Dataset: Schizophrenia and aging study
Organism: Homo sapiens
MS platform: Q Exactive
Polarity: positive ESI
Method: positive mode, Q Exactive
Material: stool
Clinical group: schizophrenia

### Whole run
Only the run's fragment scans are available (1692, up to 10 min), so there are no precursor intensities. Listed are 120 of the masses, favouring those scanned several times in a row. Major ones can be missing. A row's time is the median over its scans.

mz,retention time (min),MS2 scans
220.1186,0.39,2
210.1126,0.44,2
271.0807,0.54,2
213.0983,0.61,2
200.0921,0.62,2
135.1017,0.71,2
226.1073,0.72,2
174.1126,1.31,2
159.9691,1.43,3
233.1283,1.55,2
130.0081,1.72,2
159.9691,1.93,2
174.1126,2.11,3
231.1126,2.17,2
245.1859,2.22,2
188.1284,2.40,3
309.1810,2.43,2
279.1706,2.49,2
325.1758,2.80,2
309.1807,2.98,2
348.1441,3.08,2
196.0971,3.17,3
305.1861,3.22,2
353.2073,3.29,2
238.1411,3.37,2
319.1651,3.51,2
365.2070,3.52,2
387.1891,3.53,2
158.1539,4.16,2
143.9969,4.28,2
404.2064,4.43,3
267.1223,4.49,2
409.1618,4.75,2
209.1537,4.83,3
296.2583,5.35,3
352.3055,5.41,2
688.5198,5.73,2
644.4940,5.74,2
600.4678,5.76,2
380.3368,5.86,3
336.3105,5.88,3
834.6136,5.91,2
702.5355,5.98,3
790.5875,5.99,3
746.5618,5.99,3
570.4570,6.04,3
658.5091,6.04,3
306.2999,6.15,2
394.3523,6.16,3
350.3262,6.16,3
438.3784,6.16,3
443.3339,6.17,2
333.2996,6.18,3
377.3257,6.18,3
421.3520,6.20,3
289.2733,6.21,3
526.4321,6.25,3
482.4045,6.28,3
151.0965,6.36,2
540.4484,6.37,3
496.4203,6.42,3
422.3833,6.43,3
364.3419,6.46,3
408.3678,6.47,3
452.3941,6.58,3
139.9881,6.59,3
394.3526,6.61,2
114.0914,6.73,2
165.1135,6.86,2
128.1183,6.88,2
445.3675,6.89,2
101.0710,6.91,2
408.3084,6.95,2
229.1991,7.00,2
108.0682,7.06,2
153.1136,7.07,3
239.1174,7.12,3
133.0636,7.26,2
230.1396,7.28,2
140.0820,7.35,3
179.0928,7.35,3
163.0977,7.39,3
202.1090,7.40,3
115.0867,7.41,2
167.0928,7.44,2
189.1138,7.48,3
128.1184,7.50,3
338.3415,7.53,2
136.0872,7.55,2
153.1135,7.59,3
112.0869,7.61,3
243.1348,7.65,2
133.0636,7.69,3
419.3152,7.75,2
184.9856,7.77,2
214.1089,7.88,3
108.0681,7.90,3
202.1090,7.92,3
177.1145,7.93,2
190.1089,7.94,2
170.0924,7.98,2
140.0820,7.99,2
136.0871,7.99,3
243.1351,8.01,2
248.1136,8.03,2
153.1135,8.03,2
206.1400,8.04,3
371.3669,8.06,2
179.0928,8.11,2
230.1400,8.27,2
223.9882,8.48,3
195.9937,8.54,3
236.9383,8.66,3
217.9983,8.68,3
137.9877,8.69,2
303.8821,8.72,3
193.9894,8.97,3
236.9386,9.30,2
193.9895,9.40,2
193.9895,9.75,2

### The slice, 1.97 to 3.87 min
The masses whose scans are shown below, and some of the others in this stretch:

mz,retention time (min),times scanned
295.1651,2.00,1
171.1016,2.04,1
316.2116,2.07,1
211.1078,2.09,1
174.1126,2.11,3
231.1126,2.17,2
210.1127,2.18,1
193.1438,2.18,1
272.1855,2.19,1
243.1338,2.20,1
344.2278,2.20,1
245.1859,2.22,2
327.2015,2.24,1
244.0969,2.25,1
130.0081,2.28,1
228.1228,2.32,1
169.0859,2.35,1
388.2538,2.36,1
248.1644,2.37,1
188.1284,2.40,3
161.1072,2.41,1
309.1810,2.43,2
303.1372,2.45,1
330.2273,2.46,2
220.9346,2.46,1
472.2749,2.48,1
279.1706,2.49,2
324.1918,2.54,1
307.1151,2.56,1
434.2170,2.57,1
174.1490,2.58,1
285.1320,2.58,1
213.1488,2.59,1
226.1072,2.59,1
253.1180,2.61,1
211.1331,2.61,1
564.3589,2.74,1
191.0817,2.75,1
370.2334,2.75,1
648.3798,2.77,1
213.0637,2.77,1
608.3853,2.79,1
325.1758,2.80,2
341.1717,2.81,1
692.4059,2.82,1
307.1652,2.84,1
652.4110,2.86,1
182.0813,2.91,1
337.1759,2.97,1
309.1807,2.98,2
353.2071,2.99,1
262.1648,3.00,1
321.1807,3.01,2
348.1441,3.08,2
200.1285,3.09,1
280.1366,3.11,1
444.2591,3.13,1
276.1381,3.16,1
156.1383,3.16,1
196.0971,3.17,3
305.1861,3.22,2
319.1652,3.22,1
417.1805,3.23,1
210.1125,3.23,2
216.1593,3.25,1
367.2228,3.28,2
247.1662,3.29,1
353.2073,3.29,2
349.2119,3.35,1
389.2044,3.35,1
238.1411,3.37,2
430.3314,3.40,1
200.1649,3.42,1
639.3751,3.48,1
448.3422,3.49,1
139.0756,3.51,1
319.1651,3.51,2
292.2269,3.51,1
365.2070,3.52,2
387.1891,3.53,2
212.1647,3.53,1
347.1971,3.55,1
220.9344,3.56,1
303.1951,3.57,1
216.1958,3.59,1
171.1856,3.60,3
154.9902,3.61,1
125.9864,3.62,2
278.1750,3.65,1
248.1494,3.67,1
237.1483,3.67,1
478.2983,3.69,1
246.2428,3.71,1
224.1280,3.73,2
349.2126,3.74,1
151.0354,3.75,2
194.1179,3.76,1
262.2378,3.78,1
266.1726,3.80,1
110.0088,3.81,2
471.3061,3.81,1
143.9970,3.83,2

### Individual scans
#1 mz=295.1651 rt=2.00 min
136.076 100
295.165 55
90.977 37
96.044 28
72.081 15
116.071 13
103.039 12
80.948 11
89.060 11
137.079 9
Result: Ion C15H23N2O4+, likely [M+H]+ of C15H22N2O4; structure open. Estimated probability 0.91. Likely class: Carboxylic acids and derivatives.
Fragment ions: 295.165 C15H23N2O4+ precursor; 136.076 C8H10NO+; 116.071 C5H10NO2+; 103.039 C4H7O3+; 96.044 C5H6NO+; 72.081 C4H10N+

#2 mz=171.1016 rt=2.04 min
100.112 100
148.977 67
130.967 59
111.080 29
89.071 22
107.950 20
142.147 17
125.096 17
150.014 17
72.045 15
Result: Ion formula C9H15O3+; adduct and structure open. A better scan would help confirm this. Some main peaks are unassigned, so the spectrum may be mixed.

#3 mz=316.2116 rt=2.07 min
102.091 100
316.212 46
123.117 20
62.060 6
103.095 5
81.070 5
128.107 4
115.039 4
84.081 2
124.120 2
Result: Ion C16H30NO5+, likely [M+H]+ of C16H29NO5; structure open. Estimated probability 0.92. Likely class: Fatty Acyls.
Candidates for C16H29NO5 [M+H]+, with the chance of each: COC(=O)CCC(=O)OCCN1C(C)(C)CC(O)CC1(C)C 11%; CC1(C)CC(OC(=O)CCCC(=O)O)CC(C)(C)N1CCO (in silico) 3%; COC(=O)CCC(=O)OC1CC(C)(C)N(CCO)C(C)(C)C1 (in silico) 3%; something else 83%
Fragment ions: 316.212 C16H30NO5+ precursor; 123.117 C9H15+; 102.091 C5H12NO+; 81.070 C6H9+; 62.060 C2H8NO+

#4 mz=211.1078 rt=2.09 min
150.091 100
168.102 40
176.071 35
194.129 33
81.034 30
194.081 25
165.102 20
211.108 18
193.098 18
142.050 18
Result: Ion C10H15N2O3+, likely [M+H]+ of C10H14N2O3; structure open. Estimated probability 0.82.
Fragment ions: 211.108 C10H15N2O3+ precursor; 194.081 C10H12NO3+; 193.098 C10H13N2O2+; 176.071 C10H10NO2+; 168.102 C9H14NO2+; 165.102 C9H13N2O+; 150.091 C9H12NO+; 142.050 C6H8NO3+; 81.034 C5H5O+

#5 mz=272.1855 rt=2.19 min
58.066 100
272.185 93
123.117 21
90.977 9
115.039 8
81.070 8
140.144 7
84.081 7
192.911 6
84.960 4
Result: Ion C14H26NO4+, likely [M+H]+ of C14H25NO4; structure open. Estimated probability 0.95. Likely class: Fatty Acyls.
Candidates for C14H25NO4 [M+H]+, with the chance of each: COC(=O)CCC(=O)OC1CC(C)(C)NC(C)(C)C1 25%; CC1(C)CC(OC(=O)CCCC(=O)O)CC(C)(C)N1 23%; CC(CC(=O)OC1CC(C)(C)NC(C)(C)C1)C(=O)O 4%; something else 48%
Fragment ions: 272.185 C14H26NO4+ precursor; 140.144 C9H18N+; 123.117 C9H15+; 115.039 C5H7O3+; 84.081 C5H10N+; 81.070 C6H9+; 58.066 C3H8N+

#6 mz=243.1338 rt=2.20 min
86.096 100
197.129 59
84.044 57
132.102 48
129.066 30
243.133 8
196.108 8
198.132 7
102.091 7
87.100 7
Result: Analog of Pyroglutamylvaline (CC(C)C(NC(=O)C1CCC(=O)N1)C(=O)O); mass difference +14.0157, +CH2. That gives C11H18N2O4 ([M+H]+). Reads as one more CH2 (methylated form or homolog). The scaffold is a hypothesis.
Fragment ions: 243.133 C11H19N2O4+ precursor; 197.129 C10H17N2O2+; 132.102 C6H14NO2+; 129.066 C5H9N2O2+; 86.096 C5H12N+; 84.044 C4H6NO+

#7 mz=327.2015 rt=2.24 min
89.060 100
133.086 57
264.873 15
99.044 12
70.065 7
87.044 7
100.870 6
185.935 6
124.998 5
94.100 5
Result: heptaethylene glycol, OCCOCCOCCOCCOCCOCCOCCO; C14H30O8, [M+H]+. No standard was run. Estimated probability 0.96. Likely class: Organooxygen compounds.
Candidates for C14H30O8 [M+H]+, with the chance of each: heptaethylene glycol, OCCOCCOCCOCCOCCOCCOCCO 96%; something else 4%
Fragment ions: 133.086 C6H13O3+ (*CCOCCOCCO); 99.044 C5H7O2+; 89.060 C4H9O2+ (*CCOCCO); 87.044 C4H7O2+

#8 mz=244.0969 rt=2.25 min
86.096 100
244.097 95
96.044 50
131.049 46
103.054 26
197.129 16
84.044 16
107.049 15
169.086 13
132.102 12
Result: Best ion formula, uncertain: C14H14NO3+. Estimated probability 0.56.
Candidates for C14H14NO3 [M]+, with the chance of each: 2-(3-hydroxypyridin-1-ium-1-yl)-3-phenylpropanoate, O=C(O)C(Cc1ccccc1)[n+]1cccc(O)c1 46%; something else 54%
Fragment ions: 244.097 C14H14NO3+ precursor; 131.049 C9H7O+; 107.049 C7H7O+; 103.054 C8H7+; 96.044 C5H6NO+; 84.044 C4H6NO+

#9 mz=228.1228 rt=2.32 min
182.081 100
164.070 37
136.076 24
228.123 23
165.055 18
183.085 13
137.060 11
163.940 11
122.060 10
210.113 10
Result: Ion C11H18NO4+, likely [M+H]+ of C11H17NO4; structure open. Estimated probability 0.93.
Fragment ions: 228.123 C11H18NO4+ precursor; 210.113 C11H16NO3+; 182.081 C9H12NO3+; 165.055 C9H9O3+; 164.070 C9H10NO2+; 137.060 C8H9O2+; 136.076 C8H10NO+; 122.060 C7H8NO+

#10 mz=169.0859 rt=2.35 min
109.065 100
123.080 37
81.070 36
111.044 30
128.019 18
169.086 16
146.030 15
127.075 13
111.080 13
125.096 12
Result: Ion C9H13O3+, likely [M+H]+ of C9H12O3; structure open. Estimated probability 0.79.
Candidates for C9H12O3 [M+H]+, with the chance of each: 3-methyl-2-(3-oxobutyl)-2H-furan-5-one, CC(=O)CCC1OC(=O)C=C1C 13%; 3,5-dimethyl-5-(2-oxopropyl)furan-2-one, CC(=O)CC1(C)C=C(C)C(=O)O1 5%; CC(=O)CCC1=C(C)COC1=O (in silico) 4%; something else 78%
Fragment ions: 169.086 C9H13O3+ precursor; 127.075 C7H11O2+; 125.096 C8H13O+; 123.080 C8H11O+; 111.080 C7H11O+; 111.044 C6H7O2+; 109.065 C7H9O+; 81.070 C6H9+

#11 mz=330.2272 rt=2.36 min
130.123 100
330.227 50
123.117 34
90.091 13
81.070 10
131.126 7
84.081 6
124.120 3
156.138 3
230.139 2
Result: Ion C17H32NO5+, likely [M+H]+ of C17H31NO5; structure open. Estimated probability 0.98.
Fragment ions: 330.227 C17H32NO5+ precursor; 130.123 C7H16NO+; 123.117 C9H15+; 90.091 C4H12NO+; 84.081 C5H10N+; 81.070 C6H9+

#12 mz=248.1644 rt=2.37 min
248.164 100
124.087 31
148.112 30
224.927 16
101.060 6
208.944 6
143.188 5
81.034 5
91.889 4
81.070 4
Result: Ion formula C15H22NO2+; adduct and structure open. A better scan would help confirm this.

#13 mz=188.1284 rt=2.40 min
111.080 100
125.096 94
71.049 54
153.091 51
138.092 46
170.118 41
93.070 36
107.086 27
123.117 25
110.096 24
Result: Ion formula C9H18NO3+; adduct and structure open. Estimated probability 1.00.
Fragment ions: 170.118 C9H16NO2+; 153.091 C9H13O2+; 125.096 C8H13O+; 111.080 C7H11O+; 107.086 C8H11+; 93.070 C7H9+; 71.049 C4H7O+

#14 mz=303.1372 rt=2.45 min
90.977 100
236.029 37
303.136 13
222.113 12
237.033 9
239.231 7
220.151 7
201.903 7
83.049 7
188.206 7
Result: Best ion formula, uncertain: C13H23N2O4S+. A better scan would help confirm this. Some main peaks are unassigned, so the spectrum may be mixed.

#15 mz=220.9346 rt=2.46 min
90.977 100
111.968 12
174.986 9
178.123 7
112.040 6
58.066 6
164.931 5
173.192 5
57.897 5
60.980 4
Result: Likely inorganic or metal-containing ion. Estimated probability 0.80.

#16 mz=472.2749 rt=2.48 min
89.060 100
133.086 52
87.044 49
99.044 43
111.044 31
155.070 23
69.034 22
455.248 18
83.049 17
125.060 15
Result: Ion C20H42NO11+, likely [M+NH4]+ of C20H38O11; structure open. Estimated probability 0.96.
Candidates for C20H38O11 [M+NH4]+, with the chance of each: OCCOCCOCCOCCOC1COC2C(OCCOCCOCCO)COC12 (in silico) 12%; OCCOCCOCCOCCOC=COC=COCCOCCOCCOCCO (in silico) 3%; something else 85%
Fragment ions: 455.248 C20H39O11+; 155.070 C8H11O3+; 133.086 C6H13O3+; 125.060 C7H9O2+; 111.044 C6H7O2+; 99.044 C5H7O2+; 89.060 C4H9O2+; 87.044 C4H7O2+; 83.049 C5H7O+; 69.034 C4H5O+

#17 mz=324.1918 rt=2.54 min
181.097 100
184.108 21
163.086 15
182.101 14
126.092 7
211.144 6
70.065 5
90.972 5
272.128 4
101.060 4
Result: Best ion formula, uncertain: C16H26N3O4+. A better scan would help confirm this. Estimated probability 0.73.
Fragment ions: 211.144 C11H19N2O2+; 184.108 C8H14N3O2+; 181.097 C9H13N2O2+; 163.086 C9H11N2O+; 126.092 C7H12NO+; 101.060 C5H9O2+; 70.065 C4H8N+

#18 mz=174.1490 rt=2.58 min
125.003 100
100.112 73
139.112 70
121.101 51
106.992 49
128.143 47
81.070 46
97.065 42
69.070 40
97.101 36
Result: Ion formula C9H20NO2+; adduct and structure open. Estimated probability 0.99.
Candidates, with the chance of each: -Nonanolactone, CCCCCC1CCC(=O)O1 as [M+NH4]+ 19%; 9-aminononanoic acid, NCCCCCCCCC(=O)O as [M+H]+ 6%; 3-hydroxynonanamide, CCCCCCC(O)CC(N)=O as [M+H]+ 3%; something else 72%
Fragment ions: 139.112 C9H15O+; 128.143 C8H18N+; 121.101 C9H13+; 100.112 C6H14N+; 97.101 C7H13+; 97.065 C6H9O+; 81.070 C6H9+; 69.070 C5H9+

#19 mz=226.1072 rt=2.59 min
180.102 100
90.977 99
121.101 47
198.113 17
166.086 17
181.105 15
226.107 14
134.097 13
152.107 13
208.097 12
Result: Ion C11H16NO4+, likely [M+H]+ of C11H15NO4; structure open. Estimated probability 0.74.
Fragment ions: 226.107 C11H16NO4+ precursor; 208.097 C11H14NO3+; 198.113 C10H16NO3+; 180.102 C10H14NO2+; 166.086 C9H12NO2+; 152.107 C9H14NO+; 134.097 C9H12N+; 121.101 C9H13+

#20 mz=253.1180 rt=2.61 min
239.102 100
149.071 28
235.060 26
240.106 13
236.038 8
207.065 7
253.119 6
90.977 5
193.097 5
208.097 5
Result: Ion C12H17N2O4+, likely [M+H]+ of C12H16N2O4; structure open. Estimated probability 0.88.
Fragment ions: 253.119 C12H17N2O4+ precursor; 239.102 C11H15N2O4+; 208.097 C11H14NO3+; 207.065 C11H11O4+; 193.097 C10H13N2O2+; 149.071 C8H9N2O+

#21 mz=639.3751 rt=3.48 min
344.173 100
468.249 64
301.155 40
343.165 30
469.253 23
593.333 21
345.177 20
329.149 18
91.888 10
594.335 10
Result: Best ion formula, uncertain: C35H51N4O7+. Estimated probability 0.77. Likely class: Tetrapyrroles and derivatives.
Fragment ions: 593.333 C33H45N4O6+; 468.249 C26H34N3O5+; 344.173 C19H24N2O4+•; 343.165 C19H23N2O4+; 329.149 C18H21N2O4+; 301.155 C17H21N2O3+

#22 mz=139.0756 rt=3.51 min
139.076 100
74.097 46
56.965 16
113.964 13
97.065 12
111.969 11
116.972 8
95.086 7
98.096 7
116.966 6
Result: Best ion formula, uncertain: C8H11O2+. Another ion of the same compound would help confirm this.

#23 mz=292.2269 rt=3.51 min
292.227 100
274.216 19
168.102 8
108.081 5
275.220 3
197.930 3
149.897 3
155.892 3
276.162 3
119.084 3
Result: Ion C18H30NO2+, likely [M+H]+ of C18H29NO2; structure open. Estimated probability 0.76.
Candidates for C18H29NO2 [M+H]+, with the chance of each: CC12CCC3C(CCC4NC(=O)CCC43C)C1CCC2O 4%; CC=C1CCCN(C(CO)C(C)=CC=C(C)C(C)C)C1=O 4%; CN1C(=O)CCC2C3CCC4(C)C(O)CCC4C3CCC21 4%; something else 88%
Fragment ions: 292.227 C18H30NO2+ precursor; 274.216 C18H28NO+; 168.102 C9H14NO2+; 108.081 C7H10N+

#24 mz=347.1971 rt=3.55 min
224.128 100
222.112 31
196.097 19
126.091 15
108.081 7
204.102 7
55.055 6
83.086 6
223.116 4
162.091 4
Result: Ranked ion formulas (unconfirmed): C19H27N2O4+, score 0.13. Fragments with one fitting formula: 126.091 C7H12NO+, 108.081 C7H10N+, 83.086 C6H11+, 55.055 C4H7+.

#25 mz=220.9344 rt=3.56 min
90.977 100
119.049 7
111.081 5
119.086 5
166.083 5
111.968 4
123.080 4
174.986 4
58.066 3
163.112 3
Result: No annotation.

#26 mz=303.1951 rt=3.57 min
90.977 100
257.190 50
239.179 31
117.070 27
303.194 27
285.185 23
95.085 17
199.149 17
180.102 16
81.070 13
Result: Ion C19H27O3+, likely [M+H]+ of C19H26O3; structure open. Estimated probability 0.86.
Fragment ions: 303.194 C19H27O3+ precursor; 285.185 C19H25O2+; 257.190 C18H25O+; 239.179 C18H23+; 199.149 C15H19+; 117.070 C9H9+; 95.085 C7H11+; 81.070 C6H9+

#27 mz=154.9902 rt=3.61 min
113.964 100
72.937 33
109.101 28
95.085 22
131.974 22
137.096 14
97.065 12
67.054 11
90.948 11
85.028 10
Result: Reads as iron adduct ion (FeC4H7N2O+). Estimated probability 0.95.

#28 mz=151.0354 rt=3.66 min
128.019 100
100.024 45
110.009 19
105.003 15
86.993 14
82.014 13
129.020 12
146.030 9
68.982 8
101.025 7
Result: Reads as magnesium adduct ion (MgC5H7N2O2+). Estimated probability 0.79.

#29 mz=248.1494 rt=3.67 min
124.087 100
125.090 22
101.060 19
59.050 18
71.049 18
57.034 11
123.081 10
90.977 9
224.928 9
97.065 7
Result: Fragments with one fitting formula: 124.087 C6H10N3+, 101.060 C5H9O2+, 97.065 C6H9O+, 71.049 C4H7O+, 59.050 C3H7O+, 57.034 C3H5O+.

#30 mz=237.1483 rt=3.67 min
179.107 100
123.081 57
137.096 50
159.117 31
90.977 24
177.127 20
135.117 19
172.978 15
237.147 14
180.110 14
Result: Ion C14H21O3+, likely [M+H]+ of C14H20O3; structure open. Estimated probability 0.76.
Candidates for C14H20O3 [M+H]+, with the chance of each: CC(=O)C=C(C)C12OOC(C=C1C)CC2(C)C 47%; CC(=O)C=C(C)C12OC1(C)C1OC1CC2(C)C 12%; 4-[5-(4-oxopentan-2-yl)furan-2-yl]pentan-2-one, CC(=O)CC(C)c1ccc(C(C)CC(C)=O)o1 10%; something else 31%
Fragment ions: 237.147 C14H21O3+ precursor; 179.107 C11H15O2+; 177.127 C12H17O+; 159.117 C12H15+; 137.096 C9H13O+; 135.117 C10H15+; 123.081 C8H11O+

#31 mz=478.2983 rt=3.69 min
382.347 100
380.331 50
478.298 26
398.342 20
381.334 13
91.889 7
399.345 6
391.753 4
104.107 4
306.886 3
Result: Best ion formula, uncertain: C27H44NO4S+. Estimated probability 0.63.
Fragment ions: 478.298 C27H44NO4S+ precursor; 398.342 C27H44NO+; 382.347 C27H44N+; 380.331 C27H42N+

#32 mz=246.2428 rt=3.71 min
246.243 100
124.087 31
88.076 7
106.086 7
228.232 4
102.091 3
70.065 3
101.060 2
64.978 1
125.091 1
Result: Ion formula C14H32NO2+; adduct and structure open.

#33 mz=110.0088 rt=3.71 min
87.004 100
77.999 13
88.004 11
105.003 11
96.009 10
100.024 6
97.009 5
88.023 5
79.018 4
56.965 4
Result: Reads as magnesium adduct ion (MgC3H4NO2+). Estimated probability 0.94.

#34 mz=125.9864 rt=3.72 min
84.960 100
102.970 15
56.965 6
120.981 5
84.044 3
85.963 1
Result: Reads as calcium adduct ion (CaC3H4NO2+). Estimated probability 0.65.

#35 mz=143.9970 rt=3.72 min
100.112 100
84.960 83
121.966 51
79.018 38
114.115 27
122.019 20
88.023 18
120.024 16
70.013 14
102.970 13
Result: Fragments with one fitting formula: 79.018 C5H3O+.

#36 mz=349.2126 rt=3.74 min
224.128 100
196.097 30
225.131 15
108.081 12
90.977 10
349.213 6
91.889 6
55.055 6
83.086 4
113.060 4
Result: Ranked ion formulas (unconfirmed): C19H29N2O4+, score 0.13. Fragments with one fitting formula: 108.081 C7H10N+, 55.055 C4H7+.

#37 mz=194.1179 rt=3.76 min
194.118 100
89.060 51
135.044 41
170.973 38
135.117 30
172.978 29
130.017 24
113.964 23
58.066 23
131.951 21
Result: Best ion formula, uncertain: C11H16NO2+. A better scan would help confirm this.

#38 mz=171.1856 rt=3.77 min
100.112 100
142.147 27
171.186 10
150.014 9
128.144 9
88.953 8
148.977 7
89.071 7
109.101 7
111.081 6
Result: Ion C10H23N2+, likely [M+H]+ of C10H22N2; structure open. Estimated probability 0.87.
Candidates for C10H22N2 [M+H]+, with the chance of each: N,N,N',N'-tetraethylethene-1,2-diamine, CCN(C=CN(CC)CC)CC 17%; something else 83%
Fragment ions: 171.186 C10H23N2+ precursor; 128.144 C8H18N+; 100.112 C6H14N+

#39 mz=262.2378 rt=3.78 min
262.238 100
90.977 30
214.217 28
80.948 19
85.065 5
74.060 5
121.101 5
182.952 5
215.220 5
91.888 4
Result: Ion formula C14H32NO3+; adduct and structure open. A better scan would help confirm this.

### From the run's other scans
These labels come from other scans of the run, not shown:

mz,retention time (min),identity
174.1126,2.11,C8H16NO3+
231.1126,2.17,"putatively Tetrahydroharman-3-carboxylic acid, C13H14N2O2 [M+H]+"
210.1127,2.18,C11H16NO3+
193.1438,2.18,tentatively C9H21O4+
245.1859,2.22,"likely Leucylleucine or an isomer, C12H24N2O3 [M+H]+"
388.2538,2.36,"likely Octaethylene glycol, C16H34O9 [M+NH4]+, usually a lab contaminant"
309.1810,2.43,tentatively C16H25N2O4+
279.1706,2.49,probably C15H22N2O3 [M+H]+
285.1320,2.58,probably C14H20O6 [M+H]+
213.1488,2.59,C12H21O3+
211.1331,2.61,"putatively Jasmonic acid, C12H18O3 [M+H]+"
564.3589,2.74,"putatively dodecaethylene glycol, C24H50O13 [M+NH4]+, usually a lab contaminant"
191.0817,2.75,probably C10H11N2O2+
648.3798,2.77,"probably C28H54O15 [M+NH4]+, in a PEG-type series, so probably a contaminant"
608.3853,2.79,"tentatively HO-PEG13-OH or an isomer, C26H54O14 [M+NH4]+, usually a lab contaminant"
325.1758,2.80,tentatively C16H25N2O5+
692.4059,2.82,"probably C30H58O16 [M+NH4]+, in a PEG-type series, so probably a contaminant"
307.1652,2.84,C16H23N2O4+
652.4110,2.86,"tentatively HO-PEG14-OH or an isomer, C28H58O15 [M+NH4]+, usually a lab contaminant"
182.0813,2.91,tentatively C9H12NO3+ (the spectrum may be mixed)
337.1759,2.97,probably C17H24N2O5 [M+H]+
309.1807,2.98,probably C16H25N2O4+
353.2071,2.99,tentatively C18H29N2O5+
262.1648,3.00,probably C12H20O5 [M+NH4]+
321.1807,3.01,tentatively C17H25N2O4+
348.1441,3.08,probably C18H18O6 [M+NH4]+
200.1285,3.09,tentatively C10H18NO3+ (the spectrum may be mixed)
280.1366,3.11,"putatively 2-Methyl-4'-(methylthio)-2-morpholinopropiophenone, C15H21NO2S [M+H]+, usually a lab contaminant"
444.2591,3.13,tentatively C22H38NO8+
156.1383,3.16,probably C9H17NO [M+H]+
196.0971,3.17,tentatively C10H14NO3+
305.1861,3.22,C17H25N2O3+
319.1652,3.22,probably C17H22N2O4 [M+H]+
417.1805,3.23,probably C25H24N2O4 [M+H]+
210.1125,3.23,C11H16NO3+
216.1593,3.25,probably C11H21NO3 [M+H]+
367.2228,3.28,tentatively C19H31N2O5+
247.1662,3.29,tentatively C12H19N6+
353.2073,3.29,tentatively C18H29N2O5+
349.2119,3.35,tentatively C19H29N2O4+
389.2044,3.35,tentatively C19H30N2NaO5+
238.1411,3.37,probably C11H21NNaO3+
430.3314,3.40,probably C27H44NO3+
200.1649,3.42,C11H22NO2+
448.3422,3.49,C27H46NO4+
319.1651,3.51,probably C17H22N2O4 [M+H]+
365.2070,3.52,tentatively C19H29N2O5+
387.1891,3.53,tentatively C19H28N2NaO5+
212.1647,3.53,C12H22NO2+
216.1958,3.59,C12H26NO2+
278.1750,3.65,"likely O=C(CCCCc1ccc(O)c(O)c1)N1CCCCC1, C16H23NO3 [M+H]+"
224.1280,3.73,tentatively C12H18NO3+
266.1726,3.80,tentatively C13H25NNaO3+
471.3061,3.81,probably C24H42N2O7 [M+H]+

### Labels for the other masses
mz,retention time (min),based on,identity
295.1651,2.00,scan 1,probably C15H22N2O4 [M+H]+
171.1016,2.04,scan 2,probably C9H15O3+ (the spectrum may be mixed)
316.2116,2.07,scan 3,probably C16H29NO5 [M+H]+
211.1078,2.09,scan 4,probably C10H14N2O3 [M+H]+
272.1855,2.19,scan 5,probably C14H25NO4 [M+H]+
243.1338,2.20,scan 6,probably C11H18N2O4 [M+H]+
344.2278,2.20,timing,"probably [M+NH4]+ of the molecule that gives 327.2015 (heptaethylene glycol), usually a lab contaminant"
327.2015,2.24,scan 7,"heptaethylene glycol, C14H30O8 [M+H]+, usually a lab contaminant"
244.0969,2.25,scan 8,tentatively C14H14NO3+
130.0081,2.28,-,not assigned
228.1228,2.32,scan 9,probably C11H17NO4 [M+H]+
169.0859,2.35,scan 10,probably C9H12O3 [M+H]+
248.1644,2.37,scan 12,probably C15H22NO2+
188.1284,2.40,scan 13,C9H18NO3+
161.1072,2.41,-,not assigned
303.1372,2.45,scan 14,tentatively C13H23N2O4S+ (the spectrum may be mixed)
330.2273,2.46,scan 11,probably C17H31NO5 [M+H]+
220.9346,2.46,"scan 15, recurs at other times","probably an inorganic or metal-containing ion (perhaps background, or a peak's tail)"
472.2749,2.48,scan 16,"probably C20H38O11 [M+NH4]+, in a PEG-type series, so probably a contaminant"
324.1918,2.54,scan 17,tentatively C16H26N3O4+
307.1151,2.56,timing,probably [M+Na]+ of the molecule that gives 285.1320 (C14H20O6)
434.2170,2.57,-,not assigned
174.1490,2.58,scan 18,C9H20NO2+
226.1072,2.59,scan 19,probably C11H15NO4 [M+H]+
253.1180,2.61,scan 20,probably C12H16N2O4 [M+H]+
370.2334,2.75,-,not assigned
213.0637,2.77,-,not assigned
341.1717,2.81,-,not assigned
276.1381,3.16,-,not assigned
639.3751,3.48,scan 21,tentatively C35H51N4O7+
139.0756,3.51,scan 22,tentatively C8H11O2+
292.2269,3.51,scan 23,probably C18H29NO2 [M+H]+
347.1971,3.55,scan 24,not assigned
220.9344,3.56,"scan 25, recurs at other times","not assigned (perhaps background, or a peak's tail)"
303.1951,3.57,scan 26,probably C19H26O3 [M+H]+
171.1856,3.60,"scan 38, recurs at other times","probably C10H22N2 [M+H]+ (perhaps background, or a peak's tail)"
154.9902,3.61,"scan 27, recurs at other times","probably an iron adduct ion (perhaps background, or a peak's tail)"
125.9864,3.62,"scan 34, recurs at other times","probably a calcium adduct ion (perhaps background, or a peak's tail)"
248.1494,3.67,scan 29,not assigned
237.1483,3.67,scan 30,probably C14H20O3 [M+H]+
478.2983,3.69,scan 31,tentatively C27H44NO4S+
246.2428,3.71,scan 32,probably C14H32NO2+
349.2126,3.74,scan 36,not assigned
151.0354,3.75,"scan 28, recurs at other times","probably a magnesium adduct ion (perhaps background, or a peak's tail)"
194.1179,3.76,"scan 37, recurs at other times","tentatively C11H16NO2+ (perhaps background, or a peak's tail)"
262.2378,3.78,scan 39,probably C14H32NO3+
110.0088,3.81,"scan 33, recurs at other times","probably a magnesium adduct ion (perhaps background, or a peak's tail)"
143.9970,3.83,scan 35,not assigned

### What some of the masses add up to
- At 2.24 min, 2 masses probably come from one molecule, heptaethylene glycol (C14H30O8), usually a lab contaminant: 327.2015 [M+H]+ and 344.2278 [M+NH4]+.
- At 2.58 min, 2 masses probably come from one molecule, C14H20O6: 285.1320 [M+H]+ and 307.1151 [M+Na]+.